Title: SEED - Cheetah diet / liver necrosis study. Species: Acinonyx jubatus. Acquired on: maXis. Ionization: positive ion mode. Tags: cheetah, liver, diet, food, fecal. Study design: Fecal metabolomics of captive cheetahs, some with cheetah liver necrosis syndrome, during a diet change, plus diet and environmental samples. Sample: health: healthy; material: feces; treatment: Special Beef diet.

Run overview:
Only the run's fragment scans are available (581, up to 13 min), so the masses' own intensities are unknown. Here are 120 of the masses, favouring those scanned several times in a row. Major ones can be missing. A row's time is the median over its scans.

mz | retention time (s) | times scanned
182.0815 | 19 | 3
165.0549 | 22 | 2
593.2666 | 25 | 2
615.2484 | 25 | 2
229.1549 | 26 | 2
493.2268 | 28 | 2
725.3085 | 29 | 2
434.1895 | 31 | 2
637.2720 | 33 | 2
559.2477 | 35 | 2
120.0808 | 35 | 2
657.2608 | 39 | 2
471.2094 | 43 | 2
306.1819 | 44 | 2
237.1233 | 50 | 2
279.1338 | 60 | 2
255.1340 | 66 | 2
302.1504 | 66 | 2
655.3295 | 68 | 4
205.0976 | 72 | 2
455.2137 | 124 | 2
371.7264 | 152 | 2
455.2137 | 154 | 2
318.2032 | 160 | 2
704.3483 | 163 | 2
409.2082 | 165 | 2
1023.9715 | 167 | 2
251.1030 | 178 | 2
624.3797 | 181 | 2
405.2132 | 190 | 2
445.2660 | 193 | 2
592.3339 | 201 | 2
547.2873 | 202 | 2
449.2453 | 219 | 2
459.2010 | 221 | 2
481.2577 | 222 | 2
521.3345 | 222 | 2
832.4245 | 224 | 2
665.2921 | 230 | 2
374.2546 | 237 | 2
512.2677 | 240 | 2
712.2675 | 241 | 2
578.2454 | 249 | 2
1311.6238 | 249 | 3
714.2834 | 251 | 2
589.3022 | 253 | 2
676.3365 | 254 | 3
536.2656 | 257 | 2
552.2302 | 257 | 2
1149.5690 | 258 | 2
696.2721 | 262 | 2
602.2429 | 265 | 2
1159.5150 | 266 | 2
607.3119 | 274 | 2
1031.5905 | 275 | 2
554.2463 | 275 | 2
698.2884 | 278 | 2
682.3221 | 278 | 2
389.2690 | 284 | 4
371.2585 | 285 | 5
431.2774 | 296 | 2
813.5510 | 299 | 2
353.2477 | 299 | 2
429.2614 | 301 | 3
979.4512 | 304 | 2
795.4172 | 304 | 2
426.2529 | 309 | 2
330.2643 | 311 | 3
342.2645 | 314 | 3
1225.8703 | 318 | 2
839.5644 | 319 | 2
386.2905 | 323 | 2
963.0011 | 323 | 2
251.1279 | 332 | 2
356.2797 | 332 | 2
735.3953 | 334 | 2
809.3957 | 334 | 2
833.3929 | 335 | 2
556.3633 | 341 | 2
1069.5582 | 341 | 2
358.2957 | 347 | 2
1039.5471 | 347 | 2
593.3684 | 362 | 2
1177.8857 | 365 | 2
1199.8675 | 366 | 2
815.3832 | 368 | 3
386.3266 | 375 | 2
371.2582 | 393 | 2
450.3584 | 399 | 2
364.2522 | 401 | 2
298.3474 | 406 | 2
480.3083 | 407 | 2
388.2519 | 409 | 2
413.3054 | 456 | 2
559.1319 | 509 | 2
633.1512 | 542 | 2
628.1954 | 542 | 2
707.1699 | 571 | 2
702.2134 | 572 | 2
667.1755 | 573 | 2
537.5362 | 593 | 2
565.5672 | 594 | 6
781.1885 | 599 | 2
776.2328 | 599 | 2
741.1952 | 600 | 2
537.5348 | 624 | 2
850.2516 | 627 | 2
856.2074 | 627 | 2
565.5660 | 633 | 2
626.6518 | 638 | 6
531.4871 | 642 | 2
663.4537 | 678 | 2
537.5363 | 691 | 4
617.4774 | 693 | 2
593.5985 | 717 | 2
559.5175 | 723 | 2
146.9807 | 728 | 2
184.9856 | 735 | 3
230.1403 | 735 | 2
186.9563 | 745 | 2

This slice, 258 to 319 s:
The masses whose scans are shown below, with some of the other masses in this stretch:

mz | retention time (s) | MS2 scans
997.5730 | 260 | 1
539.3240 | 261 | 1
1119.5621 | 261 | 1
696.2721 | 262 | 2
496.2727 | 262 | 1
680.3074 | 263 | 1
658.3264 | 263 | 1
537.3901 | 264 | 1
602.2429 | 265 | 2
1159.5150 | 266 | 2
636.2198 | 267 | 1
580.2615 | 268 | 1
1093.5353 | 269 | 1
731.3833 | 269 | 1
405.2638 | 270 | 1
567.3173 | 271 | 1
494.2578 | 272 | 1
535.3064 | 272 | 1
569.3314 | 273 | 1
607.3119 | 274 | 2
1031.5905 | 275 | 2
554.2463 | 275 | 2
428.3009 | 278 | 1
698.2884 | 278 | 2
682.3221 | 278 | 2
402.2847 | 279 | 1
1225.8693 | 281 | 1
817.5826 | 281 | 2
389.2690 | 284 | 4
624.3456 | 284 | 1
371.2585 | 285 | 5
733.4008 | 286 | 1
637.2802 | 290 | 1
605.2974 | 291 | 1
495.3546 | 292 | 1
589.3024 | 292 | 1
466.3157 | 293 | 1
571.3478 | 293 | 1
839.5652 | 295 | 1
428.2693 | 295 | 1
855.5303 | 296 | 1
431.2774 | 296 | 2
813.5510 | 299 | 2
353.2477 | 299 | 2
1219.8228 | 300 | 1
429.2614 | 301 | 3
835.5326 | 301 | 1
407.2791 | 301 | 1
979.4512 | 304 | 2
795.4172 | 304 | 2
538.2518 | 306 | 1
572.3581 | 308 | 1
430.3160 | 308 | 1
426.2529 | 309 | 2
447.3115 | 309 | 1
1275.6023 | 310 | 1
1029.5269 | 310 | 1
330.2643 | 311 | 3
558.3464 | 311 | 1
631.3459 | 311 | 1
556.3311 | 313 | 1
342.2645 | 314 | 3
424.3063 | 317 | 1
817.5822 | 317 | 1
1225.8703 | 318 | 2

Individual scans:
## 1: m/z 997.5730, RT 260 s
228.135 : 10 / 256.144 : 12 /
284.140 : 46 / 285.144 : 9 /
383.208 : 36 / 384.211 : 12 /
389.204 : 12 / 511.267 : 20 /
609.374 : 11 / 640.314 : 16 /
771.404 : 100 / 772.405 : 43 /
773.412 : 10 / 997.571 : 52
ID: Best ion formula, uncertain: C49H77N10O12+. Confidence 0.69.

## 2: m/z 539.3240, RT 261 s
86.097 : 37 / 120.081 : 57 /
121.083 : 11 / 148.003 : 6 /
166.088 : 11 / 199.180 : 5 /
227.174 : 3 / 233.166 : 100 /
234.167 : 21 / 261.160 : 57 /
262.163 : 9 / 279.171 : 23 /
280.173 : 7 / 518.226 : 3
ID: Ion C30H43N4O5+, likely [M+H]+ of C30H42N4O5; structure open. Confidence 0.99.

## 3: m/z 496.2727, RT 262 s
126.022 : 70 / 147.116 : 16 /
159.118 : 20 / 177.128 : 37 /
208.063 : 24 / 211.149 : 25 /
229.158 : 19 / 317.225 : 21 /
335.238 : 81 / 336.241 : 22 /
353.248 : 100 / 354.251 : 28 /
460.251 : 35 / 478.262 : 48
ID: Composition C26H42NO6S+; not identified further. Confidence 1.00. Class: Steroids and steroid derivatives.

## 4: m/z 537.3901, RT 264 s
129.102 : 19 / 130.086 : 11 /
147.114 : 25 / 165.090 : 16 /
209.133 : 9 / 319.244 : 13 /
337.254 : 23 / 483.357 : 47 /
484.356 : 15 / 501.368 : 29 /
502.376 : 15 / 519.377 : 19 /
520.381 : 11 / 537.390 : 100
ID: Neutral losses: 2 H2O to 501.368. Composition C30H53N2O6+; not identified further. This scan alone may not settle the call.

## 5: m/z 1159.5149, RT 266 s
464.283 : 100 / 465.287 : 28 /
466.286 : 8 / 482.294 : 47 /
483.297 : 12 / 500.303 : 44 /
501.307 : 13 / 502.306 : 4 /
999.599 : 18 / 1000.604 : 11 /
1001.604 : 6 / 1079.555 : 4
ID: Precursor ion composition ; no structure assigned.

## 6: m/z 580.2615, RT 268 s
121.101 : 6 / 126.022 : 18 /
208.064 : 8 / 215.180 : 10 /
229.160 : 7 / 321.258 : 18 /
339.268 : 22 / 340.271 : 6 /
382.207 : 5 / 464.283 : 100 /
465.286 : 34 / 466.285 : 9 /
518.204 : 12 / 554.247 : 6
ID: Level 2: C26H45NO9S2 | [M+H]+ | C1C(OS(=O)(=O)O)CCC2(C)C1CCC1C2CC(O)C2(C)C(C(C)CCC(=O)NCCS(=O)(=O)O)CCC12 Ambiguous: CC(CCC(=O)NCCS(=O)(=O)O)C1CCC2C3C(O)CC4CC(OS(=O)(=O)O)CCC4(C)C3CCC12C fits too.

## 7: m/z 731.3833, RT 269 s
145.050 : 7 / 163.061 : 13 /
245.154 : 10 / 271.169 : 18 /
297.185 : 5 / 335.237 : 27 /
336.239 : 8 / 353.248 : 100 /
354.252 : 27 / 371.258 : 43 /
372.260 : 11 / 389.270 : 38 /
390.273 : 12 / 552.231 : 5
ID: Ion C36H59O15+, likely [M+H]+ of C36H58O15; structure open. Confidence 0.82.
Possible structures for C36H58O15 [M+H]+ (probability): CC(CCC(=O)O)C1CCC2C3C(O)CC4CC(OC5OC(CO)C(OC6OC(CO)C(O)C(O)C6O)C(O)C5O)CCC4(C)C3CC(=O)C12C (in silico) (7%); CC(CCC(=O)OC1OC(COC2OC(CO)C(O)C(O)C2O)C(O)C(O)C1O)C1CCC2C3C(=O)CC4CC(O)CCC4(C)C3CC(O)C12C (in silico) (4%); not listed (89%)

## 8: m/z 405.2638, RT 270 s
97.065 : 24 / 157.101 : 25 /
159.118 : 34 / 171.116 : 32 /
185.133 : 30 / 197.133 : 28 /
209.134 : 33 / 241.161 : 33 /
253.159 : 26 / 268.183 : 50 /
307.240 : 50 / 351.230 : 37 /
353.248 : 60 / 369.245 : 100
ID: Ion C24H37O5+, likely [M+H]+ of C24H36O5; structure open.

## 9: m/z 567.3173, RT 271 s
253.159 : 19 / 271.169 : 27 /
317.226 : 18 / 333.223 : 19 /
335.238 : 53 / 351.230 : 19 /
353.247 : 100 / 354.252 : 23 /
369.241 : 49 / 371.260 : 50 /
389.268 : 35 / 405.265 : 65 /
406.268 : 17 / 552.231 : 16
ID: Fragments: 405.265 C24H37O5+, 389.268 C24H37O4+, 369.241 C24H33O3+, 353.247 C24H33O2+, 271.169 C18H23O2+, 253.159 C18H21O+. Composition C30H47O10+; not identified further. Confidence 0.95.

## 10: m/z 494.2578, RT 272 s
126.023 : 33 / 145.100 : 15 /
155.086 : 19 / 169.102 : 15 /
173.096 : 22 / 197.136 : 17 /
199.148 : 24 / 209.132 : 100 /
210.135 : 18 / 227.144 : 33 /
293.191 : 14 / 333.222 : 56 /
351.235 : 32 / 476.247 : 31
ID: Composition C26H40NO6S+; not identified further. Confidence 0.97.
Possible structures (probability): CC(CCC(=O)NCCS(=O)(=O)O)C1CCC2C3C(O)CC4=CC(=O)CCC4(C)C3CC(O)C12C as [M+H-H2O]+ (in silico) (12%); CC(CCC(=O)NCCS(=O)(=O)O)C1CCC2C3C=CC4=CC(=O)CCC4(C)C3CC(O)C12C as [M+H]+ (in silico) (9%); not listed (79%)

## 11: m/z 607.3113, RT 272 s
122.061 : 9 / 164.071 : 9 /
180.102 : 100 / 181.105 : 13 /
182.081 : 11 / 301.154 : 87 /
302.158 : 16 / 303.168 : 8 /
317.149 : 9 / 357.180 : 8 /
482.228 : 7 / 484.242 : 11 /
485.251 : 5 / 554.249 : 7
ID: Ion C33H43N4O7+, likely [M+H]+ of C33H42N4O7; structure open. This scan alone may not settle the call. Confidence 0.75.

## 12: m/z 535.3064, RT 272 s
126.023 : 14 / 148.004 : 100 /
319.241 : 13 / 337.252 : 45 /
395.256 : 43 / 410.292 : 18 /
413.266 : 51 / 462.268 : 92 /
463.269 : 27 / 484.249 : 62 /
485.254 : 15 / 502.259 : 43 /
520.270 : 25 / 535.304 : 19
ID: Best ion formula, uncertain: C25H47N2O8S+. This scan alone may not settle the call. Confidence 0.72.
Possible structures for C25H46N2O8S [M+H]+ (probability): C[N+](C)(C)CC(CC(=O)[O-])OC(=O)CCCCCCCC=CCCCCCC(=O)NCCS(=O)(=O)O (in silico) (14%); not listed (86%)

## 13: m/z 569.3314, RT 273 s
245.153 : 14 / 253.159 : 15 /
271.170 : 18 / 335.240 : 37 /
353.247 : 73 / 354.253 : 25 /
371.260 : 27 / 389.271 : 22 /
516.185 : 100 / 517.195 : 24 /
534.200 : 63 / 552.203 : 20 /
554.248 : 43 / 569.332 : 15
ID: Peaks explained: 271.170 C18H23O2+, 253.159 C18H21O+, 245.153 C16H21O2+. Ion C30H49O10+, likely [M+H]+ of C30H48O10; structure open. Much of the strong signal is not assigned to this ion.

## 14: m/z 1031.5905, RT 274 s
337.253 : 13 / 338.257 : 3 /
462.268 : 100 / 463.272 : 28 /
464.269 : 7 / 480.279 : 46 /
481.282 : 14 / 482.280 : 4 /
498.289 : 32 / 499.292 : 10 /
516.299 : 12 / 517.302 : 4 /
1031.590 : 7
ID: Composition C52H91N2O14S2+; not identified further. Confidence 1.00. Class: Steroids and steroid derivatives.

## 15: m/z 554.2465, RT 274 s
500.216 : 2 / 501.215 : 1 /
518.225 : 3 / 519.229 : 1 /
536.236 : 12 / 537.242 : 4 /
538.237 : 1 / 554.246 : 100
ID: Neutral losses: H2O to 536.236, 2 H2O to 518.225, 3 H2O to 500.216.

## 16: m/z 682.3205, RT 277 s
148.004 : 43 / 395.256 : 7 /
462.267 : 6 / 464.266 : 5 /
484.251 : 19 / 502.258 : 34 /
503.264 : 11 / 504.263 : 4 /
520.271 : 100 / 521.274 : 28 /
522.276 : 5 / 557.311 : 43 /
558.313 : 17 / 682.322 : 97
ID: Neutral losses: C6H12O6 to 502.258. Ion C32H53NNaO11S+, likely [M+Na]+ of C32H53NO11S; structure open. Confidence 0.89.
Possible structures for C32H53NO11S [M+Na]+ (probability): CC(CCC(=O)NCCS(=O)(=O)O)C1CCC2C3C(=O)CC4CC(OC5OC(CO)C(O)C(O)C5O)CCC4(C)C3CCC12C (in silico) (14%); CC(CCC(=O)NCCS(=O)(=O)O)C1CCC2C3C(OC4OC(CO)C(O)C(O)C4O)CC4CC(=O)CCC4(C)C3CCC12C (in silico) (4%); not listed (82%)

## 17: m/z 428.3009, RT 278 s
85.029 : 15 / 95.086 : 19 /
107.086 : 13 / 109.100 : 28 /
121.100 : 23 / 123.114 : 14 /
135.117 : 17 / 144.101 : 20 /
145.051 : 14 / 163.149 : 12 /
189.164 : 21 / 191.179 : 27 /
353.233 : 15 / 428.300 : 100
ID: Assigned ions: 191.179 C14H23+, 189.164 C14H21+. CAR 16:2;O2, C23H41NO6, [M+H]+; acylcarnitine by its class-specific fragments. The places of the oxygens and of any double bond are not determined.

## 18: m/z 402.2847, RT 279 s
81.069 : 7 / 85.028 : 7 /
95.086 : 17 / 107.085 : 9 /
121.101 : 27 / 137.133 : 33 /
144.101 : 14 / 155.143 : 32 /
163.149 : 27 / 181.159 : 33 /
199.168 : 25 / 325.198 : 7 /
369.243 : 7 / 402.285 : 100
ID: Assigned ions: 181.159 C12H21O+, 155.143 C10H19O+, 144.101 C7H14NO2+, 137.133 C10H17+, 121.101 C9H13+, 95.086 C7H11+. Ion C21H40NO6+, likely [M+H]+ of C21H39NO6; structure open. Confidence 0.88.

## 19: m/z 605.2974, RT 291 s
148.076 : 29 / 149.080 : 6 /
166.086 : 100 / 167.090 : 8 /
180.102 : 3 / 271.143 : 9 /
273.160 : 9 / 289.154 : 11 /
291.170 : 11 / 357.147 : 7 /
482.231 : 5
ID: Ion C33H41N4O7+, likely [M+H]+ of C33H40N4O7; structure open. Confidence 0.86.

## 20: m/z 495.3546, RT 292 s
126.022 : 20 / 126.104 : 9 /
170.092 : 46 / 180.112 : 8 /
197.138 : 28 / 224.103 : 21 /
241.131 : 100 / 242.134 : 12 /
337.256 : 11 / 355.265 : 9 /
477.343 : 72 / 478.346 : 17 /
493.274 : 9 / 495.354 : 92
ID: Fragment formulas: 477.343 C26H45N4O4+, 170.092 C7H12N3O2+. Ion C26H47N4O5+, likely [M+H]+ of C26H46N4O5; structure open. Confidence 0.74.
Possible structures for C26H46N4O5 [M+H]+ (probability): Cn1cncc1CC(NC(=O)CCNC(=O)CCCCCCCCCCCCCCCO)C(=O)O (in silico) (10%); CCCCCCCCCCCCCC(O)CC(=O)NCCC(=O)NC(Cc1cncn1C)C(=O)O (in silico) (8%); not listed (82%)

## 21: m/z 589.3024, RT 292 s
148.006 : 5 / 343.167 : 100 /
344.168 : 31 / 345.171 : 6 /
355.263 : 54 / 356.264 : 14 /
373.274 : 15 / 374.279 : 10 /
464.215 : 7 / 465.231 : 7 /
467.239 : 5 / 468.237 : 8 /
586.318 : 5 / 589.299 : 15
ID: Assigned ions: 355.263 C24H35O2+, 343.167 C19H23N2O4+. [M+H]+ of C33H40N4O6; best candidate, uncertain: C=CC1=C(C)C(CC2=NC(=Cc3[nH]c(CC4NC(=O)C(C)=C4CC)c(C)c3CCC(=O)O)C(CCC(=O)O)=C2C)NC1=O. Confidence 0.58.
Possible structures for C33H40N4O6 [M+H]+ (probability): C=CC1=C(C)C(CC2=NC(=Cc3[nH]c(CC4NC(=O)C(C)=C4CC)c(C)c3CCC(=O)O)C(CCC(=O)O)=C2C)NC1=O (58%); not listed (42%)

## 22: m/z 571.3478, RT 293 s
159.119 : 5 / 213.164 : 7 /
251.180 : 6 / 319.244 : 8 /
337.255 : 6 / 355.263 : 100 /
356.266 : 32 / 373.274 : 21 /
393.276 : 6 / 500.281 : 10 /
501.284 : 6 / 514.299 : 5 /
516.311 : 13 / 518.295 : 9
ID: Ion C30H51O10+, likely [M+H]+ of C30H50O10; structure open. Much of the strong signal is not assigned to this ion.

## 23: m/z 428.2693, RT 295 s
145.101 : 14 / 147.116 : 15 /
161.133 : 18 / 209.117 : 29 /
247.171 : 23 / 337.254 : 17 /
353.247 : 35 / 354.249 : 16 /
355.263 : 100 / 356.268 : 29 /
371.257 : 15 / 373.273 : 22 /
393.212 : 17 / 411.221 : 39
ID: By mass alone: 161.133 C12H17+, 145.101 C11H13+.

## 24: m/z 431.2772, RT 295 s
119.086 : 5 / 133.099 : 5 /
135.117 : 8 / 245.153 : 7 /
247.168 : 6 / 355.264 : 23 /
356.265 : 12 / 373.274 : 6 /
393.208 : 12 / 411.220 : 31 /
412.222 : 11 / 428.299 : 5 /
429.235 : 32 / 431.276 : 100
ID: Composition C24H40NaO5+; not identified further.

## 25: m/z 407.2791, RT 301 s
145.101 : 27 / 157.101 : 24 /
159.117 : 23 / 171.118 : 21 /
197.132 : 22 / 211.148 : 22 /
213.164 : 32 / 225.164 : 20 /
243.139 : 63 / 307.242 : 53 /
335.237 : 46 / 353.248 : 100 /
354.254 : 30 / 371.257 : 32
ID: Neutral losses: 2 H2O to 371.257, 3 H2O to 353.248. Fragments: 353.248 C24H33O2+, 307.242 C23H31+. [M+H]+ of C24H38O5, probably 3-alpha-7-beta-12-keto, CC(CCC(=O)O)C1CCC2C3C(O)CC4CC(O)CCC4(C)C3CC(=O)C12C. Confidence 0.80. Class: Steroids and steroid derivatives.
Possible structures for C24H38O5 [M+H]+ (probability): 3-alpha-7-beta-12-keto, CC(CCC(=O)O)C1CCC2C3C(O)CC4CC(O)CCC4(C)C3CC(=O)C12C (80%); CC(CCC(=O)O)C1CC(=O)C2C3CCC4CC(O)CCC4(C)C3CC(O)C12C (3%); not listed (17%)

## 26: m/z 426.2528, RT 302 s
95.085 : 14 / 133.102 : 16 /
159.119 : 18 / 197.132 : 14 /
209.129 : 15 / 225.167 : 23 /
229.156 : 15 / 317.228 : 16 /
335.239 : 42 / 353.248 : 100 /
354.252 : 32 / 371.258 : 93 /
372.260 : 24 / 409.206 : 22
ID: By mass alone: 95.085 C7H11+.

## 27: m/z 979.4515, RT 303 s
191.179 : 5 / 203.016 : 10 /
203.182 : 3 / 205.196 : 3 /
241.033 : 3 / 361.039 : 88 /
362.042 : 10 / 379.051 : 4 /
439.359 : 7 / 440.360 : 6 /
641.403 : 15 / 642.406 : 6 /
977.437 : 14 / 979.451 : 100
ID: [M+Na]+ of C47H72O20; probably Betavulgaroside III, CC1(C)CCC2(C(=O)OC3OC(CO)C(O)C(O)C3O)CCC3(C)C(=CCC4C5(C)CCC(OC6OC(C(=O)O)C(O)C(OC(OCC(=O)O)C(O)C(=O)O)C6O)C(C)(C)C5CCC43C)C2C1 or a near isomer. Confidence 0.76.

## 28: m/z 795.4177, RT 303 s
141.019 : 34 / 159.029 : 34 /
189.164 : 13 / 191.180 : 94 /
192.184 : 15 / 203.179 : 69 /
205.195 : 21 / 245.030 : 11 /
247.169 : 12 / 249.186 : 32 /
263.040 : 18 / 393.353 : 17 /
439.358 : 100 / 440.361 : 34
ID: [M+H]+ of C41H62O15; a weak lead is Betavulgaroside IV, CC1(C)CCC2(C(=O)O)CCC3(C)C(=CCC4C5(C)CCC(OC6OC(C(=O)O)C(O)C(OC(OCC(=O)O)C(O)C(=O)O)C6O)C(C)(C)C5CCC43C)C2C1 or something close to it. Confidence 0.69.

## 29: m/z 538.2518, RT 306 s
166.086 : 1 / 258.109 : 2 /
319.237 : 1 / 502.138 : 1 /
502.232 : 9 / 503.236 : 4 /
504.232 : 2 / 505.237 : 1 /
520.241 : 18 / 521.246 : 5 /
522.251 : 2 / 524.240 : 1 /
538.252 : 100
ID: Neutral losses: H2O to 520.241, 2 H2O to 502.232. Best ion formula, uncertain: C30H34F2N3O4+. This scan alone may not settle the call. Confidence 0.86.
Possible structures for C30H33F2N3O4 [M+H]+ (probability): CC(C)(O)c1ccc(CN2CCC(c3ccc4ncc(C5CCC(=O)NC5=O)cc4c3F)C(C)(O)C2)cc1F (26%); Cc1cccc(C(F)F)c1Oc1ccc(C(C)(C)O)cc1-c1cn(C)c(=O)c2[nH]c(C(=O)NC(C)(C)C)cc12 (6%); Cc1cc(F)cc(C)c1Oc1ccc(C(C)(O)CF)cc1-c1cn(C)c(=O)c2[nH]c(C(=O)NC(C)(C)C)cc12 (3%); not listed (65%)

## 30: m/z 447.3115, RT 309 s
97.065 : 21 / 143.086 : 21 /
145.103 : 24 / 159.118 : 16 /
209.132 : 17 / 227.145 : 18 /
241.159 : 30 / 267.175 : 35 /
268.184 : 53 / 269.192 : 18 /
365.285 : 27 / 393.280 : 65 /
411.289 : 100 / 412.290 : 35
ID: Neutral losses: 3 H2O to 393.280. Fragments: 411.289 C27H39O3+, 393.280 C27H37O2+. [M+H]+ of C27H42O5; best candidate, uncertain: 7alpha,12alpha-dihydroxy-3-oxocholest-4-en-27-oic acid, CC(CCCC(C)C1CCC2C3C(O)CC4=CC(=O)CCC4(C)C3CC(O)C12C)C(=O)O. Confidence 0.69.
Possible structures for C27H42O5 [M+H]+ (probability): 7alpha,12alpha-dihydroxy-3-oxocholest-4-en-27-oic acid, CC(CCCC(C)C1CCC2C3C(O)CC4=CC(=O)CCC4(C)C3CC(O)C12C)C(=O)O (69%); CC(CCC(=O)C(C)(C)O)C1CCC2C3C(O)CC4=CC(=O)CCC4(C)C3CC(O)C12C (5%); not listed (26%)

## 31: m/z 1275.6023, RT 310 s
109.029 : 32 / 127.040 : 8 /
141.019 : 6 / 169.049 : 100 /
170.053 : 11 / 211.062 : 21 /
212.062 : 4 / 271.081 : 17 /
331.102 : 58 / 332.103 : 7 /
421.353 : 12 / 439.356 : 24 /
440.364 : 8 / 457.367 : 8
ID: Fragments: 331.102 C14H19O9+, 169.049 C8H9O4+, 109.029 C6H5O2+. [M+H]+ of C61H94O28; probably Soyasaponin Af, CC(=O)OCC1OC(OC2C(O)COC(OC3C(O)C(C)(C)CC4C5=CCC6C7(C)CCC(OC8OC(C(=O)O)C(O)C(O)C8OC8OC(CO)C(O)C(O)C8O)C(C)(CO)C7CCC6(C)C5(C)CCC43C)C2O)C(OC(C)=O)C(OC(C)=O)C1OC(C)=O or a near isomer. Confidence 0.77.

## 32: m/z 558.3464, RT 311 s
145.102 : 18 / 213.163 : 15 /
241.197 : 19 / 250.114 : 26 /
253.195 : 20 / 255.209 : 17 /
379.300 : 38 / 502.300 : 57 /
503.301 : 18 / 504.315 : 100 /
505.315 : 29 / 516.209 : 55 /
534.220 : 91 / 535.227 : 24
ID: Neutral losses: 3 H2O to 504.315. Ion C29H52NO7S+, likely [M+H]+ of C29H51NO7S; structure open.

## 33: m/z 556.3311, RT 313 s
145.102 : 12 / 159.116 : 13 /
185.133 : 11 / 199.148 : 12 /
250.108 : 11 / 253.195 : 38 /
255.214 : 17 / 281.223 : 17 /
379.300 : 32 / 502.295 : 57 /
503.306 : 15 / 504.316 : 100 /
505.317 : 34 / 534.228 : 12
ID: Composition C29H50NO7S+; not identified further. Confidence 0.95. Class: Steroids and steroid derivatives.

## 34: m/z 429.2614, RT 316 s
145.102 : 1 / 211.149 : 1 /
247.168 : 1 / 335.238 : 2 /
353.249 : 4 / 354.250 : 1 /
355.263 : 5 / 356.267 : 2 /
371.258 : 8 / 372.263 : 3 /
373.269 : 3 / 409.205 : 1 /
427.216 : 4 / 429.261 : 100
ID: This mass peaks at the same time as that of scan 25, and the two masses fit one molecule, C24H38O5, as [M+H]+ there and [M+Na]+ here. Going by this scan only: [M+Na]+ of C24H38O5; best candidate, uncertain: 7-Ketodeoxycholic acid, CC(CCC(=O)O)C1CCC2C3C(=O)CC4CC(O)CCC4(C)C3CC(O)C12C. Confidence 0.51.
Possible structures for C24H38O5 [M+Na]+ (probability): 7-Ketodeoxycholic acid, CC(CCC(=O)O)C1CCC2C3C(=O)CC4CC(O)CCC4(C)C3CC(O)C12C (51%); CC(CCC(=O)O)C1CCC2C3C(=O)C(O)C4CC(O)CCC4(C)C3CCC12C (7%); CC(CCC(=O)O)C1CCC2C3C(=O)CC4CC(O)CCC4(C)C3C(O)CC12C (6%); not listed (36%)

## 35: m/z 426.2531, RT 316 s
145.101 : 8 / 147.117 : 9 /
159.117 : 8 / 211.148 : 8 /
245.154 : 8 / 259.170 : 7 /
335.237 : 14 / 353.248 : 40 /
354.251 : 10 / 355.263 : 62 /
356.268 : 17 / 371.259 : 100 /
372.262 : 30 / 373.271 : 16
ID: By mass alone: 159.117 C12H15+, 147.117 C11H15+, 145.101 C11H13+.

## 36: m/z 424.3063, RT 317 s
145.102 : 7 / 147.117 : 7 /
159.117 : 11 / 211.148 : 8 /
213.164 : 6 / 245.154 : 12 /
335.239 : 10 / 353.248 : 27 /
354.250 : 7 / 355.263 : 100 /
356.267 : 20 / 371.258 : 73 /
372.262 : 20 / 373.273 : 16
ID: Best ion formula, uncertain: C24H42NO5+.

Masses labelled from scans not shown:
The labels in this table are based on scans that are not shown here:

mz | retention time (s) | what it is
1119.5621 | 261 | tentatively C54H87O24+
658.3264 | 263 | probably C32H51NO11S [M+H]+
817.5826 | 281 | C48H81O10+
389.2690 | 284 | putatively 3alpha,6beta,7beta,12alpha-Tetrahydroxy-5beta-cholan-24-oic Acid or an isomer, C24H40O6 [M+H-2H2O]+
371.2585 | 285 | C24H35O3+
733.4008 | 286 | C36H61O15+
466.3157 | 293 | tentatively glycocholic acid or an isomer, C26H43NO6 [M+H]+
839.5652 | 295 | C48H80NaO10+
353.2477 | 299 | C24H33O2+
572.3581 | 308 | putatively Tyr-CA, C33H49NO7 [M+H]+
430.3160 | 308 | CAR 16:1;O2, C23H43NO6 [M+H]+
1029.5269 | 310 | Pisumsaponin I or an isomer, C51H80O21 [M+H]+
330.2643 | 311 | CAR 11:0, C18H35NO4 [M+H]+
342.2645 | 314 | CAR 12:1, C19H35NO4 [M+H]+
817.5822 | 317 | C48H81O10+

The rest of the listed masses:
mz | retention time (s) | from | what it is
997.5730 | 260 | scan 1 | tentatively C49H77N10O12+
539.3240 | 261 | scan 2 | probably C30H42N4O5 [M+H]+
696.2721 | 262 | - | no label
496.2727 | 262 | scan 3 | C26H42NO6S+
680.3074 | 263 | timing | probably [M+Na]+ of the molecule that gives 658.3264 (C32H51NO11S)
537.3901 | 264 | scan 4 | probably C30H53N2O6+
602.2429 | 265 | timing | probably [M+Na]+ of the molecule that gives 580.2615 (C26H45NO9S2)
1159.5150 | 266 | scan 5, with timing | probably [2M+H]+ of the molecule that gives 580.2615 (C26H45NO9S2)
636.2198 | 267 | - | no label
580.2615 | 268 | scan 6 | putatively CC(CCC(=O)NCCS(=O)(=O)O)C1CCC2C3CCC4CC(OS(=O)(=O)O)CCC4(C)C3CC(O)C12C or an isomer, C26H45NO9S2 [M+H]+
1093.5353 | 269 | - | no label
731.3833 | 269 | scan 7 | probably C36H58O15 [M+H]+
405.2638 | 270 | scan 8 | probably C24H36O5 [M+H]+
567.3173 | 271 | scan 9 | C30H47O10+
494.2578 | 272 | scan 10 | C26H40NO6S+
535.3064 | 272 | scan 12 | tentatively C25H47N2O8S+
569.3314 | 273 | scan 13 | probably C30H48O10 [M+H]+ (the spectrum may be mixed)
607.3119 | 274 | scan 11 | probably C33H42N4O7 [M+H]+
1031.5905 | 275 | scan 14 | C52H91N2O14S2+
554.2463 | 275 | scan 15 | no label
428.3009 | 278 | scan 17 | CAR 16:2;O2, C23H41NO6 [M+H]+
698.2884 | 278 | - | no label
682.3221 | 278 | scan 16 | probably C32H53NO11S [M+Na]+
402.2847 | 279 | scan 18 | probably C21H39NO6 [M+H]+
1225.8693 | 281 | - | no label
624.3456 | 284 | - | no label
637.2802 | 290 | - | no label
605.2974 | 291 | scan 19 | probably C33H40N4O7 [M+H]+
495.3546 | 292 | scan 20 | probably C26H46N4O5 [M+H]+
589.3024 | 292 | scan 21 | tentatively C=CC1=C(C)C(CC2=NC(=Cc3[nH]c(CC4NC(=O)C(C)=C4CC)c(C)c3CCC(=O)O)C(CCC(=O)O)=C2C)NC1=O, C33H40N4O6 [M+H]+
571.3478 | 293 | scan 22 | probably C30H50O10 [M+H]+ (the spectrum may be mixed)
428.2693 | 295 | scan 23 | no label
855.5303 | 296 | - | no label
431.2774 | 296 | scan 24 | probably C24H40NaO5+
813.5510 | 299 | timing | probably [2M+H]+ of the molecule that gives 407.2791 (likely 3-alpha-7-beta-12-keto)
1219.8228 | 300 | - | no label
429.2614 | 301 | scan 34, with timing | tentatively 7-Ketodeoxycholic acid, C24H38O5 [M+Na]+, though it may just be [M+Na]+ of the molecule that gives 407.2791 (likely 3-alpha-7-beta-12-keto)
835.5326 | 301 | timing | probably [2M+Na]+ of the molecule that gives 407.2791 (likely 3-alpha-7-beta-12-keto)
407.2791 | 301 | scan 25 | likely 3-alpha-7-beta-12-keto, C24H38O5 [M+H]+
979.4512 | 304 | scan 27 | likely Betavulgaroside III or an isomer, C47H72O20 [M+Na]+
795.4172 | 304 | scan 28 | tentatively Betavulgaroside IV or an isomer, C41H62O15 [M+H]+
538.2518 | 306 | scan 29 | tentatively C30H34F2N3O4+
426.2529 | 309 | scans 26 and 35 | no label
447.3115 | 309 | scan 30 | tentatively 7alpha,12alpha-dihydroxy-3-oxocholest-4-en-27-oic acid, C27H42O5 [M+H]+
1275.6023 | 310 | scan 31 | likely Soyasaponin Af or an isomer, C61H94O28 [M+H]+
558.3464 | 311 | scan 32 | probably C29H51NO7S [M+H]+
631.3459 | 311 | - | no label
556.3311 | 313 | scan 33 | C29H50NO7S+
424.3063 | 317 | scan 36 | tentatively C24H42NO5+
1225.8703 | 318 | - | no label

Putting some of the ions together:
- At 263 s, 2 masses probably come from one molecule, C32H51NO11S: 658.3264 [M+H]+ and 680.3074 [M+Na]+.
- At 268 s, 3 masses probably come from one molecule, putatively CC(CCC(=O)NCCS(=O)(=O)O)C1CCC2C3CCC4CC(OS(=O)(=O)O)CCC4(C)C3CC(O)C12C or an isomer (C26H45NO9S2): 580.2615 [M+H]+, 602.2429 [M+Na]+ and 1159.5150 [2M+H]+.
- At 301 s, 3 masses probably come from one molecule, likely 3-alpha-7-beta-12-keto (C24H38O5): 407.2791 [M+H]+, 813.5510 [2M+H]+ and 835.5326 [2M+Na]+.